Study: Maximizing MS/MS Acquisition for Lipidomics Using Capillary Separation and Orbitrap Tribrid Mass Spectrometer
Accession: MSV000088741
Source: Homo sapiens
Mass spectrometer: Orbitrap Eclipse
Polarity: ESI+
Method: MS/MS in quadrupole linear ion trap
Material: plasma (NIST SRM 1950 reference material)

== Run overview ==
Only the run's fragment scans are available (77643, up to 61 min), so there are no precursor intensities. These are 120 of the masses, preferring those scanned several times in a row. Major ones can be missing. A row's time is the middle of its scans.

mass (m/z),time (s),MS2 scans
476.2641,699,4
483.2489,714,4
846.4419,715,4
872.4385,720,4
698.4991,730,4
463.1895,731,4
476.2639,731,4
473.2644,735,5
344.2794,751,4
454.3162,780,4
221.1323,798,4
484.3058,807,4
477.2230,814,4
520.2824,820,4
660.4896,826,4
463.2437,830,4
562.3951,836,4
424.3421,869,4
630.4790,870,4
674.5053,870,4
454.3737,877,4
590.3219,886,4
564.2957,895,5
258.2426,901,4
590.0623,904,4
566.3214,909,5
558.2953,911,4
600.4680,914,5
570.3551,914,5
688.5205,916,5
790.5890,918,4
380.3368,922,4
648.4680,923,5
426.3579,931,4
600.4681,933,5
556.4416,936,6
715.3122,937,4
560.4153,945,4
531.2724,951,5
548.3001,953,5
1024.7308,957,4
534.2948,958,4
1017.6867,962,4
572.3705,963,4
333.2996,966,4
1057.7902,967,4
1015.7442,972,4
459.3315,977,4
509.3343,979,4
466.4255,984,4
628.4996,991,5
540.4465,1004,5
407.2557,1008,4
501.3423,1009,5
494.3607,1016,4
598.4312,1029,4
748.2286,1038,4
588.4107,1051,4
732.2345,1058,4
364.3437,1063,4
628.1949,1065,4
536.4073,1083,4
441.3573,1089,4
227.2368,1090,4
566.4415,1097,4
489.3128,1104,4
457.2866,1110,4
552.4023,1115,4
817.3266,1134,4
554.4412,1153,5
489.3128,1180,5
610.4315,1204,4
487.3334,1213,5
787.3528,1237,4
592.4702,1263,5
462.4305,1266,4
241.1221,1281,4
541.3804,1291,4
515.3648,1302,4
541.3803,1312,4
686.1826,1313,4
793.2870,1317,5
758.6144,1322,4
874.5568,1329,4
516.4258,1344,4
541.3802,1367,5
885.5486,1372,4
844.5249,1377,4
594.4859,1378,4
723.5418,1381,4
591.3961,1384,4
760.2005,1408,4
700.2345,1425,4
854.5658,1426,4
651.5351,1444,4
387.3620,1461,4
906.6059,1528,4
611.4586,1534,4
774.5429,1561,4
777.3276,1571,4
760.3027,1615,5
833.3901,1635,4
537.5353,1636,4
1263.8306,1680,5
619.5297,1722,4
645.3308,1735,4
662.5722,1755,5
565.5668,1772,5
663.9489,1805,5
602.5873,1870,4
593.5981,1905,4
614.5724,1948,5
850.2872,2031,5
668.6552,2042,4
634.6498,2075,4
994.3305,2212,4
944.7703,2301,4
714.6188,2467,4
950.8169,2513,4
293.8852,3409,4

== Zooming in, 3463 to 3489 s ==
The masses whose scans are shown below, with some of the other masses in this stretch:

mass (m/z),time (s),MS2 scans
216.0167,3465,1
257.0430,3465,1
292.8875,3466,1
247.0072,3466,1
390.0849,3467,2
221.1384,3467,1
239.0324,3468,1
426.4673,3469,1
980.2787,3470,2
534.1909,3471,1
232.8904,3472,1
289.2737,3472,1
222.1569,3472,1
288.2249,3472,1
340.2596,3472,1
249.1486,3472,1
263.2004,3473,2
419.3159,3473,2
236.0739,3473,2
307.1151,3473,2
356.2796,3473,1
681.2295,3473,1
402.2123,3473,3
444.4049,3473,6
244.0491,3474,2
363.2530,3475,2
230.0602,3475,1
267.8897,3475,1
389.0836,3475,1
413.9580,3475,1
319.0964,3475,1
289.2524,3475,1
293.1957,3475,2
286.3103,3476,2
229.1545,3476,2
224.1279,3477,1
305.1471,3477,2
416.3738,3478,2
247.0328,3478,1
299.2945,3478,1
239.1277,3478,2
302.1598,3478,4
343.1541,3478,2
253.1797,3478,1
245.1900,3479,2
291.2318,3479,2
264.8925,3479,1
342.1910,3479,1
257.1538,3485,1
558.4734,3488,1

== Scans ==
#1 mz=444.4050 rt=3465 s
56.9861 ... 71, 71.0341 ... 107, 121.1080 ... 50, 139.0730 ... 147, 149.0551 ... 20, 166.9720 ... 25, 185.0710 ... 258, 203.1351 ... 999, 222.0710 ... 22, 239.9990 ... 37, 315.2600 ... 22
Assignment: Composition C26H54NO4+; not identified further. This scan alone may not settle the call. Much of the strong signal is not assigned to this ion.

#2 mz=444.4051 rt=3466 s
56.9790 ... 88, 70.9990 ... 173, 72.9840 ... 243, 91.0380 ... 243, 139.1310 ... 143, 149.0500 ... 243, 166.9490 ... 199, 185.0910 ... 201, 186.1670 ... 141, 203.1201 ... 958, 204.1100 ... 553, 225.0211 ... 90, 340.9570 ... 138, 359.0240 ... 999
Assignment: Ion formula probably C26H54NO4+. Much of the strong signal is not assigned to this ion.

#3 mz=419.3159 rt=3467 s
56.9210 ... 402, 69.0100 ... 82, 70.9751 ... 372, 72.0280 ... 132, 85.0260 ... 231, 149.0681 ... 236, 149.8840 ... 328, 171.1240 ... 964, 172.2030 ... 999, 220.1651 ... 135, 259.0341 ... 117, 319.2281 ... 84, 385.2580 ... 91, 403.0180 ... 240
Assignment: Ion formula probably C26H43O4+. This scan alone may not settle the call. Much of the strong signal is not assigned to this ion.

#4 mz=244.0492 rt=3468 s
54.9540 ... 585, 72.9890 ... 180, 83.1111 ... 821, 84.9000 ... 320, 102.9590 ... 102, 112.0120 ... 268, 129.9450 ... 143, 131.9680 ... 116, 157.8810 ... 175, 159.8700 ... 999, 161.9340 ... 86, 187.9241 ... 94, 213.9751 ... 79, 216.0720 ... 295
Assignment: Likely inorganic or metal-containing ion. (p = 0.65)

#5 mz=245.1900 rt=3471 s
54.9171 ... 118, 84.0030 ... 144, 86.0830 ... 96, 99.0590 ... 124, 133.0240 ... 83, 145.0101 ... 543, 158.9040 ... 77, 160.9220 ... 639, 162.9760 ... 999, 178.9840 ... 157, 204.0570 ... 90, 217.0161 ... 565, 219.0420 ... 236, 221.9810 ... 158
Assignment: Ion formula probably C17H25O+. This ion alone may not settle the call. Much of the strong signal is not assigned to this ion.

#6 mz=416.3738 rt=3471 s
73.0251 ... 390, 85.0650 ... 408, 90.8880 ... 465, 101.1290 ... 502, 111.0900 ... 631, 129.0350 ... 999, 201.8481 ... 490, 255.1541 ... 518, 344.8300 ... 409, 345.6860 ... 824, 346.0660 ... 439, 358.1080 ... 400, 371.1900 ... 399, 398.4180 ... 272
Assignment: Ion formula probably C24H50NO4+. Much of the strong signal is not assigned to this ion.

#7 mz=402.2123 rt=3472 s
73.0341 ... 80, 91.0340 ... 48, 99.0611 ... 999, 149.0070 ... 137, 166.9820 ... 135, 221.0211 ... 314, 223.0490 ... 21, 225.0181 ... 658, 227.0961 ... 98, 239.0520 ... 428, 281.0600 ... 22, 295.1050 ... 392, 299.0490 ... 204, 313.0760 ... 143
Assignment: Likely siloxane background ion. This scan alone may not settle the call. (p = 0.93)

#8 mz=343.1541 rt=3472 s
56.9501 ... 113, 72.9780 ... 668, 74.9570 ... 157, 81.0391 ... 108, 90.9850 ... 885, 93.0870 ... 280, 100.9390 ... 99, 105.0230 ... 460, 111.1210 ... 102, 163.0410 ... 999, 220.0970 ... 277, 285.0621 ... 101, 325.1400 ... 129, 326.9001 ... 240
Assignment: Ion formula probably C20H23O5+. Much of the strong signal is not assigned to this ion.

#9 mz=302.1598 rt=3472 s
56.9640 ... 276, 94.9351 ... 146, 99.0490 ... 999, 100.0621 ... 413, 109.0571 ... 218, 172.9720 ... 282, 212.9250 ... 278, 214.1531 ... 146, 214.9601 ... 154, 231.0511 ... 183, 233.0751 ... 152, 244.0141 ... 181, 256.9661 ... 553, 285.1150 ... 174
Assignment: Composition C14H24NO6+; not identified further. This scan alone may not settle the call. Much of the strong signal is not assigned to this ion.

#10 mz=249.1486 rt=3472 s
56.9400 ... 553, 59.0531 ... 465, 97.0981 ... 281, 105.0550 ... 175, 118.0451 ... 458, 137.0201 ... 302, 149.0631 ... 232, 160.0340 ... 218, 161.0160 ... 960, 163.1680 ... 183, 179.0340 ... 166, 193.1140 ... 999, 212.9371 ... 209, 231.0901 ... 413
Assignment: Ion formula probably C15H21O3+. Much of the strong signal is not assigned to this ion.

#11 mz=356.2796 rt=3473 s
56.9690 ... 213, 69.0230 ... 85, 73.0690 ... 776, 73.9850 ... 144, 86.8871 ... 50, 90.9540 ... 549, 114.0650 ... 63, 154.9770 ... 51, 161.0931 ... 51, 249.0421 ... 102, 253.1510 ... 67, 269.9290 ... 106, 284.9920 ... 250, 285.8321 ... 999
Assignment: Ion formula probably C20H38NO4+. Much of the strong signal is not assigned to this ion.

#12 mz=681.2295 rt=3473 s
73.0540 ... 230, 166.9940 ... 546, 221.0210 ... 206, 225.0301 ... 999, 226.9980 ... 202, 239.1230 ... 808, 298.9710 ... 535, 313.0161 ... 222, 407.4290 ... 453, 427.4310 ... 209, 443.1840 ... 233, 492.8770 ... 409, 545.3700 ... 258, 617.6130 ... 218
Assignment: Candidate ion formulas, none certain: C26H41N4O15S+ 0.11.

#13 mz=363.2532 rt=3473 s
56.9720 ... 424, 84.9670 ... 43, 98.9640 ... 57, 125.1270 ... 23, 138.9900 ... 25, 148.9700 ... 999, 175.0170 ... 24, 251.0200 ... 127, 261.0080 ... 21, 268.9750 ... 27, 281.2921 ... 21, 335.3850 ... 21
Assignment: Ion formula probably C22H35O4+. This scan alone may not settle the call. Much of the strong signal is not assigned to this ion.

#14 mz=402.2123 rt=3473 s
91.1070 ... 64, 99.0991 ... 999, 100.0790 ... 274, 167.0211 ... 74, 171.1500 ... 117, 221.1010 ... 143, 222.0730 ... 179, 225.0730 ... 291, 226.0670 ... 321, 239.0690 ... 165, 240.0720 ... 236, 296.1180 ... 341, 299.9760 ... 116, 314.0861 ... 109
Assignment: Ion formula probably C19H32NO8+. This scan alone may not settle the call. Much of the strong signal is not assigned to this ion.

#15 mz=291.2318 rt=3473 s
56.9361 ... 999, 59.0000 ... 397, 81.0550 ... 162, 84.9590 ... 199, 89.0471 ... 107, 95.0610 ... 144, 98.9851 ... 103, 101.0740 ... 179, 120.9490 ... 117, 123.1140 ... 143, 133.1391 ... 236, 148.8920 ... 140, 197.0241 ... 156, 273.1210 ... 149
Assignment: Ion formula probably C19H31O2+. Much of the strong signal is not assigned to this ion.

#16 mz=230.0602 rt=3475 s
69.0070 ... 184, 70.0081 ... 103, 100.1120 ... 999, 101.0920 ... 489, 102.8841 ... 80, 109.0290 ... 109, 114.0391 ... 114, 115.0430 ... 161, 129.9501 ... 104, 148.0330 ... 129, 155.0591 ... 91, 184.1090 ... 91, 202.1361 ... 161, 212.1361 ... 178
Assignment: Not annotated.

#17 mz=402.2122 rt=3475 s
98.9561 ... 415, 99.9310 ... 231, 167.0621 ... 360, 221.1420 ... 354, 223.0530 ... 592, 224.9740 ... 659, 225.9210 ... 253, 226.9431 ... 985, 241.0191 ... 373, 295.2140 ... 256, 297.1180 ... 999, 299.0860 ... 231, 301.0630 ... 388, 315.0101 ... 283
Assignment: Ion formula probably C19H32NO8+. This scan alone may not settle the call. Much of the strong signal is not assigned to this ion.

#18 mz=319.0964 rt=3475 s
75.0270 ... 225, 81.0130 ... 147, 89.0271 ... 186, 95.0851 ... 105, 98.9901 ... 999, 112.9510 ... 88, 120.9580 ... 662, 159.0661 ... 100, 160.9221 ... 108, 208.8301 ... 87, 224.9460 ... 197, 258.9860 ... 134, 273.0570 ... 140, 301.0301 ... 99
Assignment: No confident match or formula.

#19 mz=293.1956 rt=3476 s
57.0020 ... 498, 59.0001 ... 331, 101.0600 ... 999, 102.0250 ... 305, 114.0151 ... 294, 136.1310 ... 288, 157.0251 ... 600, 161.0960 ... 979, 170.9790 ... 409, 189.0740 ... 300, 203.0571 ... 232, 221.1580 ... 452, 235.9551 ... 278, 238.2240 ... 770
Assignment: Ion formula probably C14H29O6+. Much of the strong signal is not assigned to this ion.

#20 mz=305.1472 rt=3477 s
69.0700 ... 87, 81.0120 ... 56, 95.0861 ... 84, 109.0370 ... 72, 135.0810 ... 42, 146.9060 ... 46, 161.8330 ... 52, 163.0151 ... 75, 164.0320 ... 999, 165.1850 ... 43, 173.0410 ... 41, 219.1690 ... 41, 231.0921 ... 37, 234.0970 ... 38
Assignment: Ion formula probably C14H22N2NaO4+. (p = 0.57).
Peaks:
69.0700 = C5H9+
95.0861 = C7H11+
109.0370 = C3H6N2NaO+ (loss of C11H16O3)
135.0810 = C9H11O+ (loss of C5H11N2NaO3)
164.0320 = C6H7NNaO3+ (loss of C8H15NO)

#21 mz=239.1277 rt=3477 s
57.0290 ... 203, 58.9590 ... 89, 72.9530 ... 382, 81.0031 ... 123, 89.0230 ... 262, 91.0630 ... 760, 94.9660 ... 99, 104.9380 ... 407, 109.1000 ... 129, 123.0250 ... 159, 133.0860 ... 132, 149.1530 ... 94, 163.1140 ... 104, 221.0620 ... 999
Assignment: Ion formula probably C13H19O4+. This ion alone may not settle the call. Much of the strong signal is not assigned to this ion.

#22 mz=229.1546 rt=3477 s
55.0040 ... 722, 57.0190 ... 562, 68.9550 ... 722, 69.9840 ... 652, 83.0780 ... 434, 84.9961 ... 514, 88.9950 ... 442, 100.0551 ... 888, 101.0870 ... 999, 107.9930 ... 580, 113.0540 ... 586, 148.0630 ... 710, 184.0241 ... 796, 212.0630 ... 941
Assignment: Ion formula probably C11H21N2O3+. This scan alone may not settle the call. Much of the strong signal is not assigned to this ion.

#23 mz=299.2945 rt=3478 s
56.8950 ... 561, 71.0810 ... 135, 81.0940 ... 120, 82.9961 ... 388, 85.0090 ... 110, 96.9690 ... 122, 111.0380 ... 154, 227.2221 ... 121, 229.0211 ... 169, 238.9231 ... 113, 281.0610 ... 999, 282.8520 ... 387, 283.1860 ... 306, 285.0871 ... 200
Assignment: Ion formula probably C19H39O2+.

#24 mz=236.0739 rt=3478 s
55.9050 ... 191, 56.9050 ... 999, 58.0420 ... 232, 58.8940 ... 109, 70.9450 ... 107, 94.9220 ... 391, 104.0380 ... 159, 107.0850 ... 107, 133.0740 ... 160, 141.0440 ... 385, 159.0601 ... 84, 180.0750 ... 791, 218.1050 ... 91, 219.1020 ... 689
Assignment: Not annotated.

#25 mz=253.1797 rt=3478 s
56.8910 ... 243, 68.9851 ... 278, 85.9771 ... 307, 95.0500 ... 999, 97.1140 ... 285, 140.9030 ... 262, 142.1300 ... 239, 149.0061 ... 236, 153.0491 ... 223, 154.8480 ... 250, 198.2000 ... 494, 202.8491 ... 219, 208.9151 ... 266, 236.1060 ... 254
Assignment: Ion formula probably C15H25O3+. This scan alone may not settle the call. Much of the strong signal is not assigned to this ion.

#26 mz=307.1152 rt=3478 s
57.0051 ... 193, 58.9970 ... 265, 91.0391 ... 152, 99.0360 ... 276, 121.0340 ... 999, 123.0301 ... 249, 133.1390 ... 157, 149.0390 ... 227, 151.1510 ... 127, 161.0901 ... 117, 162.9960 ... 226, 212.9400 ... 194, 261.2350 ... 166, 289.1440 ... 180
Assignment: Composition C14H20NaO6+; not identified further. This ion alone may not settle the call. Much of the strong signal is not assigned to this ion.

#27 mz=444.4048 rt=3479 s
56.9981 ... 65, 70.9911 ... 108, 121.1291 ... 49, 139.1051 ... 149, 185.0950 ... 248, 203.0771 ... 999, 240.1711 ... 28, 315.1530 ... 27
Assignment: Composition C26H54NO4+; not identified further. This scan alone may not settle the call. Much of the strong signal is not assigned to this ion.

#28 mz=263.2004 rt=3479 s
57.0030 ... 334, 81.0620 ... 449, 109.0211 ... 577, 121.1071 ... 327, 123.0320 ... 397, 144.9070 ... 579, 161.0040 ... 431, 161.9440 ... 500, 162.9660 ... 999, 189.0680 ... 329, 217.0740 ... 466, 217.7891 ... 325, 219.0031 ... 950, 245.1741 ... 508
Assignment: Ion formula probably C17H27O2+. This scan alone may not settle the call. Much of the strong signal is not assigned to this ion.

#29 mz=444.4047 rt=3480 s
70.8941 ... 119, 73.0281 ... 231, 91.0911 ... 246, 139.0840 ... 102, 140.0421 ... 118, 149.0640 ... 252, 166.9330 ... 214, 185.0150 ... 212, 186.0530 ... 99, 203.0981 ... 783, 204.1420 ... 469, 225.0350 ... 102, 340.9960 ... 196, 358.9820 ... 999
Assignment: Ion formula probably C26H54NO4+. Much of the strong signal is not assigned to this ion.

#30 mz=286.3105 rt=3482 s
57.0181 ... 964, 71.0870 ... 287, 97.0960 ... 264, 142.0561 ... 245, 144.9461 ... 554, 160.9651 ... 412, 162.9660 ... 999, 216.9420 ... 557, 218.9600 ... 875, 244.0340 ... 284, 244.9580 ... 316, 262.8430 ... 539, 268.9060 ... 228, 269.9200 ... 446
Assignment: Ion formula probably C18H40NO+. Much of the strong signal is not assigned to this ion.

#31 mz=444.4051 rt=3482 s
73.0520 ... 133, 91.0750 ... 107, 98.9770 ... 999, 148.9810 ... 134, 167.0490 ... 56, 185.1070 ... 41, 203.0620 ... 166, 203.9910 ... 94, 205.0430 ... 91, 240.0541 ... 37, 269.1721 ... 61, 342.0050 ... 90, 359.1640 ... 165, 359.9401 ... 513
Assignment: Ion formula probably C26H54NO4+. Much of the strong signal is not assigned to this ion.

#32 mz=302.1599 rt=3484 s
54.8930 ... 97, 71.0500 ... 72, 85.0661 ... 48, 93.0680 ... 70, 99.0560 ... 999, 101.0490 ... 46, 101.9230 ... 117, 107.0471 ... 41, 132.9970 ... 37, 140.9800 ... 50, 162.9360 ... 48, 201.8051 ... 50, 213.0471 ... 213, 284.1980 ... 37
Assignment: Composition C14H24NO6+; not identified further. This scan alone may not settle the call. Much of the strong signal is not assigned to this ion.

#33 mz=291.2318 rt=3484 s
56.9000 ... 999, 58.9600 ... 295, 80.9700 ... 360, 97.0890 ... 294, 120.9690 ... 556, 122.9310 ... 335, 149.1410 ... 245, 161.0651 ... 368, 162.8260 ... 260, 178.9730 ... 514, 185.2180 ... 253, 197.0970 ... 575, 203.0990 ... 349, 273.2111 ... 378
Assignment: Ion formula probably C19H31O2+. Much of the strong signal is not assigned to this ion.

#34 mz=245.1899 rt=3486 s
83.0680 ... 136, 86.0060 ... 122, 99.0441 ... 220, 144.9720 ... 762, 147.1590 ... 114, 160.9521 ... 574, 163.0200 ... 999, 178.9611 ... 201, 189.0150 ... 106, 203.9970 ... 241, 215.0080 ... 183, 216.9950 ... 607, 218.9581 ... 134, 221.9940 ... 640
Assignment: Ion formula probably C17H25O+. This ion alone may not settle the call. Much of the strong signal is not assigned to this ion.

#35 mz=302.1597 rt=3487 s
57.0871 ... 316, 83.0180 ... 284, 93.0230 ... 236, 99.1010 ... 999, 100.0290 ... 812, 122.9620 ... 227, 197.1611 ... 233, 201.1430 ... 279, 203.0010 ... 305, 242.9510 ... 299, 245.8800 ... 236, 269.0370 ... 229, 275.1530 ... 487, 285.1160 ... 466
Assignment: Composition C14H24NO6+; not identified further. This scan alone may not settle the call. Much of the strong signal is not assigned to this ion.

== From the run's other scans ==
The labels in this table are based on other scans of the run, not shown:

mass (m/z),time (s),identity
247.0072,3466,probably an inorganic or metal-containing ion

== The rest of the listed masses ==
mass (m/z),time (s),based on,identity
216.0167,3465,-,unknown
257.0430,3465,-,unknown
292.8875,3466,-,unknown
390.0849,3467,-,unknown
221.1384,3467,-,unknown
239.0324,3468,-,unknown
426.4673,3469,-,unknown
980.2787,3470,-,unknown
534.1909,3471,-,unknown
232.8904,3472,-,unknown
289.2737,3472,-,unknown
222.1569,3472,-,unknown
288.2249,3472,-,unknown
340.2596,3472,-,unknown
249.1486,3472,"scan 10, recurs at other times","tentatively C15H21O3+ (the spectrum may be mixed) (perhaps background, or a peak's tail)"
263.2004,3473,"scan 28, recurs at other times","tentatively C17H27O2+ (the spectrum may be mixed) (perhaps background, or a peak's tail)"
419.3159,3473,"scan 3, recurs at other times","tentatively C26H43O4+ (the spectrum may be mixed) (perhaps background, or a peak's tail)"
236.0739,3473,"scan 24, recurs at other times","unknown (perhaps background, or a peak's tail)"
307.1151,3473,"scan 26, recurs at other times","probably C14H20NaO6+ (the spectrum may be mixed) (perhaps background, or a peak's tail)"
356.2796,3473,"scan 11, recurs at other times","tentatively C20H38NO4+ (the spectrum may be mixed) (perhaps background, or a peak's tail)"
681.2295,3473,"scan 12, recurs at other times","unknown (perhaps background, or a peak's tail)"
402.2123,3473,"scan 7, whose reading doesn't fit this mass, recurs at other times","unknown (perhaps background, or a peak's tail)"
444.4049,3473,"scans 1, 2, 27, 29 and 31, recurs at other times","probably C26H54NO4+ (the spectrum may be mixed) (perhaps background, or a peak's tail)"
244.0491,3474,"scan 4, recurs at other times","probably an inorganic or metal-containing ion (perhaps background, or a peak's tail)"
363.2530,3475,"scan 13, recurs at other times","tentatively C22H35O4+ (the spectrum may be mixed) (perhaps background, or a peak's tail)"
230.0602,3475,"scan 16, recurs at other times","unknown (perhaps background, or a peak's tail)"
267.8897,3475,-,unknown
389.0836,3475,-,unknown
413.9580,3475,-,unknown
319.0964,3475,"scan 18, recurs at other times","unknown (perhaps background, or a peak's tail)"
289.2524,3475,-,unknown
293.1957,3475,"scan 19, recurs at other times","tentatively C14H29O6+ (the spectrum may be mixed) (perhaps background, or a peak's tail)"
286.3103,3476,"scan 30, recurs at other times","tentatively C18H40NO+ (the spectrum may be mixed) (perhaps background, or a peak's tail)"
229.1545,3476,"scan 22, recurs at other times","tentatively C11H21N2O3+ (the spectrum may be mixed) (perhaps background, or a peak's tail)"
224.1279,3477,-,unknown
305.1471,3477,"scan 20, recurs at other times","tentatively C14H22N2NaO4+ (perhaps background, or a peak's tail)"
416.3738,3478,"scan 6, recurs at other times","tentatively C24H50NO4+ (the spectrum may be mixed) (perhaps background, or a peak's tail)"
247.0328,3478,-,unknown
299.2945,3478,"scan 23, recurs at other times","tentatively C19H39O2+ (perhaps background, or a peak's tail)"
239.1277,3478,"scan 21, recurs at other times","tentatively C13H19O4+ (the spectrum may be mixed) (perhaps background, or a peak's tail)"
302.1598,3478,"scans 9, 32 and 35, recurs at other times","probably C14H24NO6+ (the spectrum may be mixed) (perhaps background, or a peak's tail)"
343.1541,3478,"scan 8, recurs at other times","tentatively C20H23O5+ (the spectrum may be mixed) (perhaps background, or a peak's tail)"
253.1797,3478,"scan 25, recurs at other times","tentatively C15H25O3+ (the spectrum may be mixed) (perhaps background, or a peak's tail)"
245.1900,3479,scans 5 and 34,tentatively C17H25O+ (the spectrum may be mixed)
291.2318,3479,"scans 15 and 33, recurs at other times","tentatively C19H31O2+ (the spectrum may be mixed) (perhaps background, or a peak's tail)"
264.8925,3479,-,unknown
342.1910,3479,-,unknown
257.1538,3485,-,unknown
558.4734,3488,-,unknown